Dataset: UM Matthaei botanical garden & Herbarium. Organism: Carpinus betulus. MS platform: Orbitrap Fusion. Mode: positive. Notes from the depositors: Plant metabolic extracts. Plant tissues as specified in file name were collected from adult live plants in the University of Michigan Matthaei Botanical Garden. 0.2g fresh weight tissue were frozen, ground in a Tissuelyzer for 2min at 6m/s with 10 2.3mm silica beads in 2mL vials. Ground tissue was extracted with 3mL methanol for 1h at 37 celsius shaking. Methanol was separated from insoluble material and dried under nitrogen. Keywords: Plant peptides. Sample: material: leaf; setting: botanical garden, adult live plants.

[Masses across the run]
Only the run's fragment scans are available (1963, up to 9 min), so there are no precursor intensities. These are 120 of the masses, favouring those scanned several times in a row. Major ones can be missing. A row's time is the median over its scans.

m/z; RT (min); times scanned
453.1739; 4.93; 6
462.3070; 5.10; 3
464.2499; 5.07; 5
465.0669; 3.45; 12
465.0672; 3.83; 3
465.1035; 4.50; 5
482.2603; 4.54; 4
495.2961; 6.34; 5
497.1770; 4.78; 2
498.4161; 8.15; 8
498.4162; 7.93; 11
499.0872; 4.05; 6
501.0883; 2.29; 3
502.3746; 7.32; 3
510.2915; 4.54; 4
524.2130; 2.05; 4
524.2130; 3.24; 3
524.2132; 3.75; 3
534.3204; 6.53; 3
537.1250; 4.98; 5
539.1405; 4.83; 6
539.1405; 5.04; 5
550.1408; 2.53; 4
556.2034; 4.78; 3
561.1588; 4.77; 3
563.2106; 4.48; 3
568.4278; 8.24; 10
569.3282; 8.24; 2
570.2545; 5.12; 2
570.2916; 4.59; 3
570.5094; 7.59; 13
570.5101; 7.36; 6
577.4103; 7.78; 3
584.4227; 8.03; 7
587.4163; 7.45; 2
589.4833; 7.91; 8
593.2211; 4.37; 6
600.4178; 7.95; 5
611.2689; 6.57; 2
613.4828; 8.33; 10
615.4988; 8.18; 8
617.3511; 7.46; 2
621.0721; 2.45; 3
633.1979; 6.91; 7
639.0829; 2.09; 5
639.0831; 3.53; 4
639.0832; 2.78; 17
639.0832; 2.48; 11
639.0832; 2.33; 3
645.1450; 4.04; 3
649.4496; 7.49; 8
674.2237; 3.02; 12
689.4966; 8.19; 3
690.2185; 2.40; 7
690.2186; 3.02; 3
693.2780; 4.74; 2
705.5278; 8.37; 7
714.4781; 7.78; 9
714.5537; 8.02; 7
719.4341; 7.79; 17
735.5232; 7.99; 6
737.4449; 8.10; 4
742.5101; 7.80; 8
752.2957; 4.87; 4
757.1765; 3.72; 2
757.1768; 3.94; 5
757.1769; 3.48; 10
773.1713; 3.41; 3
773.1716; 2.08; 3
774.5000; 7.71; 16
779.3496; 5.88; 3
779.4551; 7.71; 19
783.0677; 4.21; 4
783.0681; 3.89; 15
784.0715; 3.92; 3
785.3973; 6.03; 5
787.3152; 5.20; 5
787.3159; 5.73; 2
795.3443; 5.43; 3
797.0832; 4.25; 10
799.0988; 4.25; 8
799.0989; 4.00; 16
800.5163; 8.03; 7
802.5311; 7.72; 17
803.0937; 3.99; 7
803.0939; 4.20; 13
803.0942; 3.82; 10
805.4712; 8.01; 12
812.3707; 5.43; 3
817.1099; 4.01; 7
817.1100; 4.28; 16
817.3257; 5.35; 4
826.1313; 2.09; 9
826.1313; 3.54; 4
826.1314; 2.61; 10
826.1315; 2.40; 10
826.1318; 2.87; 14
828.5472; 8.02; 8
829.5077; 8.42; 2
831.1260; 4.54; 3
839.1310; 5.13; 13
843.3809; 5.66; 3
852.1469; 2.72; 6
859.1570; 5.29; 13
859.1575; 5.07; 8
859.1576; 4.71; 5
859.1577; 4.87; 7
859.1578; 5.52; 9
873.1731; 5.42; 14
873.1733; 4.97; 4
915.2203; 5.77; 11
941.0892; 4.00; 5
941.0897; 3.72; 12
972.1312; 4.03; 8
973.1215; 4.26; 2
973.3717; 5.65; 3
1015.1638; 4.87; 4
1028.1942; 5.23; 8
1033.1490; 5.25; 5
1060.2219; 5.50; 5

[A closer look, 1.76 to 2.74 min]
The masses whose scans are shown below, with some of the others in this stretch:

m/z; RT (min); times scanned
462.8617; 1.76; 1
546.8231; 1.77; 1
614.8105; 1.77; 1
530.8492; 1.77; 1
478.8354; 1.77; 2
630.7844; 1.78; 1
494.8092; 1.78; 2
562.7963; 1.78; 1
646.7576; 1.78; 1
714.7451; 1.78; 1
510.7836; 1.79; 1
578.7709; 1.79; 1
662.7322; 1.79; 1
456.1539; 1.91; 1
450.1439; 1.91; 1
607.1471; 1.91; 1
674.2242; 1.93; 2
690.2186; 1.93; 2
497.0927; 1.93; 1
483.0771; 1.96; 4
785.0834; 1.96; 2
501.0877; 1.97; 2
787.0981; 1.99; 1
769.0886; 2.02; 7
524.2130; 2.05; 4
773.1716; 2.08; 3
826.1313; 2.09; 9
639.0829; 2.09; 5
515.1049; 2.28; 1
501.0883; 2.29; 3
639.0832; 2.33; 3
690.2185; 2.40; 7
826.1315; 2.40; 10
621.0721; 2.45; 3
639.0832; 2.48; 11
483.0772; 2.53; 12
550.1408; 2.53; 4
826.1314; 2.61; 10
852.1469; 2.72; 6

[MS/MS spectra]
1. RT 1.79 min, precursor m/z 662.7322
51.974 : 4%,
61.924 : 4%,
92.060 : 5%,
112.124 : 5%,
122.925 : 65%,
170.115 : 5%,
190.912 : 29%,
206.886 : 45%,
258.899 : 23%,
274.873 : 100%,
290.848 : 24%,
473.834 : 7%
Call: Likely inorganic or metal-containing ion.

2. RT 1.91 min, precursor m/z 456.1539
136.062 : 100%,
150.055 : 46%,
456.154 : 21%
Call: Fragments: 150.055 C8H8NO2+, 136.062 C5H6N5+. Level 4: C19H18FN9O4 | [M+H]+.

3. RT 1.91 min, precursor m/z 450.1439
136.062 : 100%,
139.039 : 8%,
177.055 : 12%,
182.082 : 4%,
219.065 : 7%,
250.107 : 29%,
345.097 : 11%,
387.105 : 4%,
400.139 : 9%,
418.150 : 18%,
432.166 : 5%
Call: By mass alone: 139.039 C7H7O3+, 136.062 C5H6N5+. Commonly read as 136.062 (protonated adenine), though other structures fit. Tentative formulas, best first: C19H24N5O6S+, score 0.10. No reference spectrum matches.

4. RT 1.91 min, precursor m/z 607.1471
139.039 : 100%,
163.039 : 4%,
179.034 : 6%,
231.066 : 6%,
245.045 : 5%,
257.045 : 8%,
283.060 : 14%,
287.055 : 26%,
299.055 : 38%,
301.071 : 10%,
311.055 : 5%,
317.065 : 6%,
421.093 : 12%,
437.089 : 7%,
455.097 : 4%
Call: By mass alone: 139.039 C7H7O3+. Tentative formulas, best first: C19H31N2O20+, score 0.29; C31H27O13+, score 0.18; C28H31O13S+, score 0.10. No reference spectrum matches.

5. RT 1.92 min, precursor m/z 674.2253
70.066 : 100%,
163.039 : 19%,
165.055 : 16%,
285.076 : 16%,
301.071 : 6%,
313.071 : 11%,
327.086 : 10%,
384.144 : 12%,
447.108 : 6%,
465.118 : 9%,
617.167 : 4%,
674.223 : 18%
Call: By mass alone: 70.066 C4H8N+. Commonly read as 70.066 (proline immonium), though other structures fit. Tentative formulas, best first: C36H36NO12+, score 0.13. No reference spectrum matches.

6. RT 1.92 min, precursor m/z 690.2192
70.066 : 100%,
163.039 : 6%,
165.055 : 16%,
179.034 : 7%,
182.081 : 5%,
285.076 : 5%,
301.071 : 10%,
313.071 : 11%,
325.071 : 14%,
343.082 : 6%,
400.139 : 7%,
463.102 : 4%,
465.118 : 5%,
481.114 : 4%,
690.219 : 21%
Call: By mass alone: 70.066 C4H8N+. Commonly read as 70.066 (proline immonium), though other structures fit. Tentative formulas, best first: C36H36NO13+, score 0.40. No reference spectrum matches.

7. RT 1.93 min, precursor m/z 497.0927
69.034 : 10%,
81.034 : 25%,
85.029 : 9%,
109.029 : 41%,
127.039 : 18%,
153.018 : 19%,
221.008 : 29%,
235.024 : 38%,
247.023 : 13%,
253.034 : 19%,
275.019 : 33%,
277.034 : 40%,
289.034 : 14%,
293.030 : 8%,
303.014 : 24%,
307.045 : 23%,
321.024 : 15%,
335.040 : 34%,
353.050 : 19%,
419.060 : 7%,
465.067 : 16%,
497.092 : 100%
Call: The ion is C21H21O14+.

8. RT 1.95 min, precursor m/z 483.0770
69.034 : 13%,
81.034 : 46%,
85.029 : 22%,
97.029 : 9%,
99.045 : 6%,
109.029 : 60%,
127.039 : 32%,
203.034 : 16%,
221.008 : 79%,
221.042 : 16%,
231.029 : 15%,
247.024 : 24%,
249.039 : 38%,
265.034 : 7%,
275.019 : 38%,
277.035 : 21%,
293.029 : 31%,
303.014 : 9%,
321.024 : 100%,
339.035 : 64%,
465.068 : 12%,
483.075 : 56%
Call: The ion is C20H19O14+.

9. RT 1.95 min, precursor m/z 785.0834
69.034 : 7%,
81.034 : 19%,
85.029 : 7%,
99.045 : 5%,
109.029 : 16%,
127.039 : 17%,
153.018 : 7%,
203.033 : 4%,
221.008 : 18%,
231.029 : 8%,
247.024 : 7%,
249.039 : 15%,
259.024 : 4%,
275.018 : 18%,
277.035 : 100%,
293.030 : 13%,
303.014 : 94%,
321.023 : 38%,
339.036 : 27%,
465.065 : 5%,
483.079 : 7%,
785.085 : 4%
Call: Fragments: 339.036 C14H11O10+, 321.023 C14H9O9+, 277.035 C13H9O7+. Likely formula C34H24O22 ([M+H]+, ion C34H25O22+). Class: Tannins.

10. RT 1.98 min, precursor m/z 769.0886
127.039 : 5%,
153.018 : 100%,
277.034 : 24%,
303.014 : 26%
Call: The ion is C34H25O21+. Class: Tannins.

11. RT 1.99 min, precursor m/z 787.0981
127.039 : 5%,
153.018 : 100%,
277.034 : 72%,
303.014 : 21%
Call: Likely formula C34H26O22 ([M+H]+, ion C34H27O22+).
Candidates for C34H26O22 [M+H]+, with the chance of each: Tellimagrandin I, O=C(OC1C(O)OC2COC(=O)c3cc(O)c(O)c(O)c3-c3c(cc(O)c(O)c3O)C(=O)OC2C1OC(=O)c1cc(O)c(O)c(O)c1)c1cc(O)c(O)c(O)c1: 0.11 | O=C(OCC1OC(OC(=O)c2cc(O)c(O)c(O)c2)C(O)C2OC(=O)c3cc(O)c(O)c(O)c3-c3c(cc(O)c(O)c3O)C(=O)OC12)c1cc(O)c(O)c(O)c1: 0.04 | other: 0.85

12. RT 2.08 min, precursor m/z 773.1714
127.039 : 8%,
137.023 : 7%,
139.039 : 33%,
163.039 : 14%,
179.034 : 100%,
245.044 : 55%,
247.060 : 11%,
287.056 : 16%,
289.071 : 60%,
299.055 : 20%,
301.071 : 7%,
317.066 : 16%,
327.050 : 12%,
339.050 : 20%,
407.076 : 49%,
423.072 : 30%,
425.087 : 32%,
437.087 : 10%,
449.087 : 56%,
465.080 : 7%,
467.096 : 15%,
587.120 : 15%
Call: Likely formula C39H32O17 ([M+H]+, ion C39H33O17+). Class: Flavonoids.

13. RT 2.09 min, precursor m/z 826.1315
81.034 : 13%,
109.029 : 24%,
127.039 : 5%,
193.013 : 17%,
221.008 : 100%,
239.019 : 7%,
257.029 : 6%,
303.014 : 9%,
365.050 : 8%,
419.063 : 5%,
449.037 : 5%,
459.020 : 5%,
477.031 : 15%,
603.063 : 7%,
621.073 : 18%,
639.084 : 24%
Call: Fragments: 639.084 C26H23O19+, 621.073 C26H21O18+, 109.029 C6H5O2+. Likely formula C33H28O24 ([M+NH4]+, ion C33H32NO24+). Class: Tannins.
Candidates for C33H28O24 [M+NH4]+, with the chance of each: O=C(OC1OC(CO)C2OC(=O)C34CC(=O)C(O)(OC35C(=O)OC3C(O)COC35O)C3(O)Oc5c(O)c(O)cc(c5C34)C(=O)OC1C2O)c1cc(O)c(O)c(O)c1: 0.12 | other: 0.88

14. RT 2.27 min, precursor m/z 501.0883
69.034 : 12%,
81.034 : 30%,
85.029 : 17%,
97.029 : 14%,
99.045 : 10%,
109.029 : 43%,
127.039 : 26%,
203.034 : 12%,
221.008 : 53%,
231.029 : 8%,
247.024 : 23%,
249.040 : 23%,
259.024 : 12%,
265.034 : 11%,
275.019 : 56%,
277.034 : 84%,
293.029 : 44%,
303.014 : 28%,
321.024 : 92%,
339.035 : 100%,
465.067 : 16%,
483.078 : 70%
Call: Losses from the precursor: H2O to 483.078, 2 H2O to 465.067, C6H10O5 to 339.035, C6H12O6 to 321.024. Assigned product ions: 339.035 C14H11O10+, 321.024 C14H9O9+. Likely formula C20H20O15 ([M+H]+, ion C20H21O15+).

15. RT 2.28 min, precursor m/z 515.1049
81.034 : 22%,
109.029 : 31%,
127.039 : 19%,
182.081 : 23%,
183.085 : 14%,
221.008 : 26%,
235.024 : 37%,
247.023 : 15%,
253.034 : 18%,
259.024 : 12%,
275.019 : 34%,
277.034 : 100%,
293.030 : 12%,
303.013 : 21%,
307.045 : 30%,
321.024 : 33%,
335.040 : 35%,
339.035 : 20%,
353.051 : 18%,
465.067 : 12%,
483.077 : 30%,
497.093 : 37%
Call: Losses from the precursor: H2O to 497.093, C6H10O5 to 353.051. Likely formula C21H22O15 ([M+H]+, ion C21H23O15+).

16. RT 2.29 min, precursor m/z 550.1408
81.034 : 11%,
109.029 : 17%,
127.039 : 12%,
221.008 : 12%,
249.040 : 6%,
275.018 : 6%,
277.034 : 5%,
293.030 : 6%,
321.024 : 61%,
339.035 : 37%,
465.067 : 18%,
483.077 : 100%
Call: By mass alone: 109.029 C6H5O2+, 81.034 C5H5O+. No confident formula. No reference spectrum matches.

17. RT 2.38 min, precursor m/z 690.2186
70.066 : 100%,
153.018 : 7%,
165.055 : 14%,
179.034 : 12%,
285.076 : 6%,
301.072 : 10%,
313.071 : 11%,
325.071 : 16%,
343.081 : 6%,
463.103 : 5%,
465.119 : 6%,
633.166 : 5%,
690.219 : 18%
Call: By mass alone: 70.066 C4H8N+. Commonly read as 70.066 (proline immonium), though other structures fit. Tentative formulas, best first: C36H36NO13+, score 0.46. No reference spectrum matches.

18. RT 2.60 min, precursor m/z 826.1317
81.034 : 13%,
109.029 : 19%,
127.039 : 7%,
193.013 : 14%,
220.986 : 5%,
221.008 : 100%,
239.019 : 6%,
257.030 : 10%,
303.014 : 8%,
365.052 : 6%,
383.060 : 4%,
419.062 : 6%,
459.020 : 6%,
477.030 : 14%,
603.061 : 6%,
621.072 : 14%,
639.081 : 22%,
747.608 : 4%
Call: Fragments: 639.081 C26H23O19+, 621.072 C26H21O18+, 109.029 C6H5O2+. Likely formula C33H28O24 ([M+NH4]+, ion C33H32NO24+). Class: Tannins.
Candidates for C33H28O24 [M+NH4]+, with the chance of each: O=C(OC1OC(CO)C2OC(=O)C34CC(=O)C(O)(OC35C(=O)OC3C(O)COC35O)C3(O)Oc5c(O)c(O)cc(c5C34)C(=O)OC1C2O)c1cc(O)c(O)c(O)c1: 0.12 | other: 0.88

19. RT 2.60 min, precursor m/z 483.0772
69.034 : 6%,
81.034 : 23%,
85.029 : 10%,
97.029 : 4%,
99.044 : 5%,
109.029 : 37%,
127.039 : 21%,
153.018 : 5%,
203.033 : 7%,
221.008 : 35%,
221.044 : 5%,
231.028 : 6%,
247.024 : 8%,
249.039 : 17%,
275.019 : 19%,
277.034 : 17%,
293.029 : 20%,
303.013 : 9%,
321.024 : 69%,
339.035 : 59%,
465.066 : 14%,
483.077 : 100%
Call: The ion is C20H19O14+.

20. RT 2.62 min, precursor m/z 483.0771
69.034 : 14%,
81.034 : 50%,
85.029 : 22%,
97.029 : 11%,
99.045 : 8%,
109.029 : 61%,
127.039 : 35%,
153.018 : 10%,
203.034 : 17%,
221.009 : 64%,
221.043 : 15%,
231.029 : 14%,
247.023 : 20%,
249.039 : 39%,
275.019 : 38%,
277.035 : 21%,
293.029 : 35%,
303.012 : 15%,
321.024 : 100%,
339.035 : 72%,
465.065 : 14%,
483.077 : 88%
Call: Assigned product ions: 339.035 C14H11O10+, 321.024 C14H9O9+, 275.019 C13H7O7+, 249.039 C12H9O6+, 109.029 C6H5O2+, 81.034 C5H5O+. The ion is C20H19O14+.

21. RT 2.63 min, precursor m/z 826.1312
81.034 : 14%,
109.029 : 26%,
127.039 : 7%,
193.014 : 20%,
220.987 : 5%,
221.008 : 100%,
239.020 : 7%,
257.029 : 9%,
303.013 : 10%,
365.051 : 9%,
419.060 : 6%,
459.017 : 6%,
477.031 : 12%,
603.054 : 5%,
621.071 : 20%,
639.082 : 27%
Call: Likely formula C33H28O24 ([M+NH4]+, ion C33H32NO24+). Class: Tannins.
Candidates for C33H28O24 [M+NH4]+, with the chance of each: O=C(OC1OC(CO)C2OC(=O)C34CC(=O)C(O)(OC35C(=O)OC3C(O)COC35O)C3(O)Oc5c(O)c(O)cc(c5C34)C(=O)OC1C2O)c1cc(O)c(O)c(O)c1: 0.12 | other: 0.88

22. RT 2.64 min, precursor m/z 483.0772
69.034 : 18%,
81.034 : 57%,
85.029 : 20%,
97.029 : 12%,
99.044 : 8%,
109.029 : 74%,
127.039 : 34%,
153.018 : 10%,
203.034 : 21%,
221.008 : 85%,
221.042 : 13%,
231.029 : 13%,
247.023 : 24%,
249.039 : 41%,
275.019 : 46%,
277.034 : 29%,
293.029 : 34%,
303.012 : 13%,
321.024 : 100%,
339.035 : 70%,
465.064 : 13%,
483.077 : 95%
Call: Assigned product ions: 339.035 C14H11O10+, 321.024 C14H9O9+, 109.029 C6H5O2+, 81.034 C5H5O+. The ion is C20H19O14+.

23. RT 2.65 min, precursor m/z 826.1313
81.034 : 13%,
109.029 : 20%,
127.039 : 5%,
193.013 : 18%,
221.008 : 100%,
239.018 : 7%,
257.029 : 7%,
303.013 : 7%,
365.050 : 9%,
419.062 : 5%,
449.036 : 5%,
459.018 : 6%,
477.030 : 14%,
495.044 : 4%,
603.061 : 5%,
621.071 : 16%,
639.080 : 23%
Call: Fragments: 639.080 C26H23O19+, 621.071 C26H21O18+, 193.013 C9H5O5+, 109.029 C6H5O2+. Likely formula C33H28O24 ([M+NH4]+, ion C33H32NO24+). Class: Tannins.
Candidates for C33H28O24 [M+NH4]+, with the chance of each: O=C(OC1OC(CO)C2OC(=O)C34CC(=O)C(O)(OC35C(=O)OC3C(O)COC35O)C3(O)Oc5c(O)c(O)cc(c5C34)C(=O)OC1C2O)c1cc(O)c(O)c(O)c1: 0.12 | other: 0.88

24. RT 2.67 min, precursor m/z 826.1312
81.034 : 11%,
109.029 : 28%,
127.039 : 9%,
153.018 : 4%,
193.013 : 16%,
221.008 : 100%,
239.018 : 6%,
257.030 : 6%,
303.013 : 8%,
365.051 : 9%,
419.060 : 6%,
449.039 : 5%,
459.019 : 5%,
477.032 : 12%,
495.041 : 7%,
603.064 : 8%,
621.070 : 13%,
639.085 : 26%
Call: Assigned product ions: 639.085 C26H23O19+, 109.029 C6H5O2+. Likely formula C33H28O24 ([M+NH4]+, ion C33H32NO24+). Class: Tannins.
Candidates for C33H28O24 [M+NH4]+, with the chance of each: O=C(OC1OC(CO)C2OC(=O)C34CC(=O)C(O)(OC35C(=O)OC3C(O)COC35O)C3(O)Oc5c(O)c(O)cc(c5C34)C(=O)OC1C2O)c1cc(O)c(O)c(O)c1: 0.12 | other: 0.88

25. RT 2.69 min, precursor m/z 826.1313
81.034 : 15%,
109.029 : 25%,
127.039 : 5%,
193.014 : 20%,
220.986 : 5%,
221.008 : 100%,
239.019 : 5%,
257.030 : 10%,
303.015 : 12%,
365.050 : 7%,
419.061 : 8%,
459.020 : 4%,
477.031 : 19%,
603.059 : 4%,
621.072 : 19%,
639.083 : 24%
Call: Assigned ions: 639.083 C26H23O19+, 621.072 C26H21O18+, 193.014 C9H5O5+, 109.029 C6H5O2+. Likely formula C33H28O24 ([M+NH4]+, ion C33H32NO24+). Class: Tannins.
Candidates for C33H28O24 [M+NH4]+, with the chance of each: O=C(OC1OC(CO)C2OC(=O)C34CC(=O)C(O)(OC35C(=O)OC3C(O)COC35O)C3(O)Oc5c(O)c(O)cc(c5C34)C(=O)OC1C2O)c1cc(O)c(O)c(O)c1: 0.12 | other: 0.88

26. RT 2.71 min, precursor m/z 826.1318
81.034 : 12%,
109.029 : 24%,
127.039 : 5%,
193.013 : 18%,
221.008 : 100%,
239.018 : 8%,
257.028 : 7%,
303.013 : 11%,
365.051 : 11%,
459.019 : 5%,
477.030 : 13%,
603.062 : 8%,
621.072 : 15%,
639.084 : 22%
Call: Peaks explained: 639.084 C26H23O19+, 621.072 C26H21O18+, 193.013 C9H5O5+, 109.029 C6H5O2+. Likely formula C33H28O24 ([M+NH4]+, ion C33H32NO24+). Class: Tannins.
Candidates for C33H28O24 [M+NH4]+, with the chance of each: O=C(OC1OC(CO)C2OC(=O)C34CC(=O)C(O)(OC35C(=O)OC3C(O)COC35O)C3(O)Oc5c(O)c(O)cc(c5C34)C(=O)OC1C2O)c1cc(O)c(O)c(O)c1: 0.12 | other: 0.88

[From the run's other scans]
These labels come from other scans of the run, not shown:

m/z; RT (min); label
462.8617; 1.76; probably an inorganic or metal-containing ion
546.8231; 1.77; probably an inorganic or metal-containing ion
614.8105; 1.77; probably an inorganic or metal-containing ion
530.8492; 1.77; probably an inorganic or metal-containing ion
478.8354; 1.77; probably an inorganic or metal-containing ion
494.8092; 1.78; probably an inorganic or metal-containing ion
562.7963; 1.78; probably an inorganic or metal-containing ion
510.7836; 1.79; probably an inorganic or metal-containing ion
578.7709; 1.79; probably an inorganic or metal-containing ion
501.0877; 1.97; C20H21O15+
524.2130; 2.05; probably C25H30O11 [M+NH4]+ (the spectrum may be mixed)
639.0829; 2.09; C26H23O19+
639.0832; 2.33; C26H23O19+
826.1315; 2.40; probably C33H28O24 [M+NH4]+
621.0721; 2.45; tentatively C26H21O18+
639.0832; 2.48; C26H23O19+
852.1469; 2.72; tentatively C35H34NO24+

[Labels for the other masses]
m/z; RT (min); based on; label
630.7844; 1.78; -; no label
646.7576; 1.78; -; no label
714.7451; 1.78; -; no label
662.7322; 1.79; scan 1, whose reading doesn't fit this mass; no label
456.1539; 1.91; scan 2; probably C19H18FN9O4 [M+H]+
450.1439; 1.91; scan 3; no label
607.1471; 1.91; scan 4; no label
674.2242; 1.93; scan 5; no label
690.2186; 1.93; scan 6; no label
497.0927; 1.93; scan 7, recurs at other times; C21H21O14+ (perhaps background, or a peak's tail)
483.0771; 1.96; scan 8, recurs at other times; C20H19O14+ (perhaps background, or a peak's tail)
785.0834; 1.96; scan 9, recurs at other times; probably C34H24O22 [M+H]+ (perhaps background, or a peak's tail)
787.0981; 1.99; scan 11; probably C34H26O22 [M+H]+
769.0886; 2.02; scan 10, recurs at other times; C34H25O21+ (perhaps background, or a peak's tail)
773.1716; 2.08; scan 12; probably C39H32O17 [M+H]+
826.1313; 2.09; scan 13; probably C33H28O24 [M+NH4]+
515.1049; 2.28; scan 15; probably C21H22O15 [M+H]+
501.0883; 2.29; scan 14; probably C20H20O15 [M+H]+
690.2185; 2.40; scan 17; no label
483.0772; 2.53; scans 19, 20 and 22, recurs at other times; C20H19O14+ (perhaps background, or a peak's tail)
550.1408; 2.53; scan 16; no label
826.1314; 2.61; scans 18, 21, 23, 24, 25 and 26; probably C33H28O24 [M+NH4]+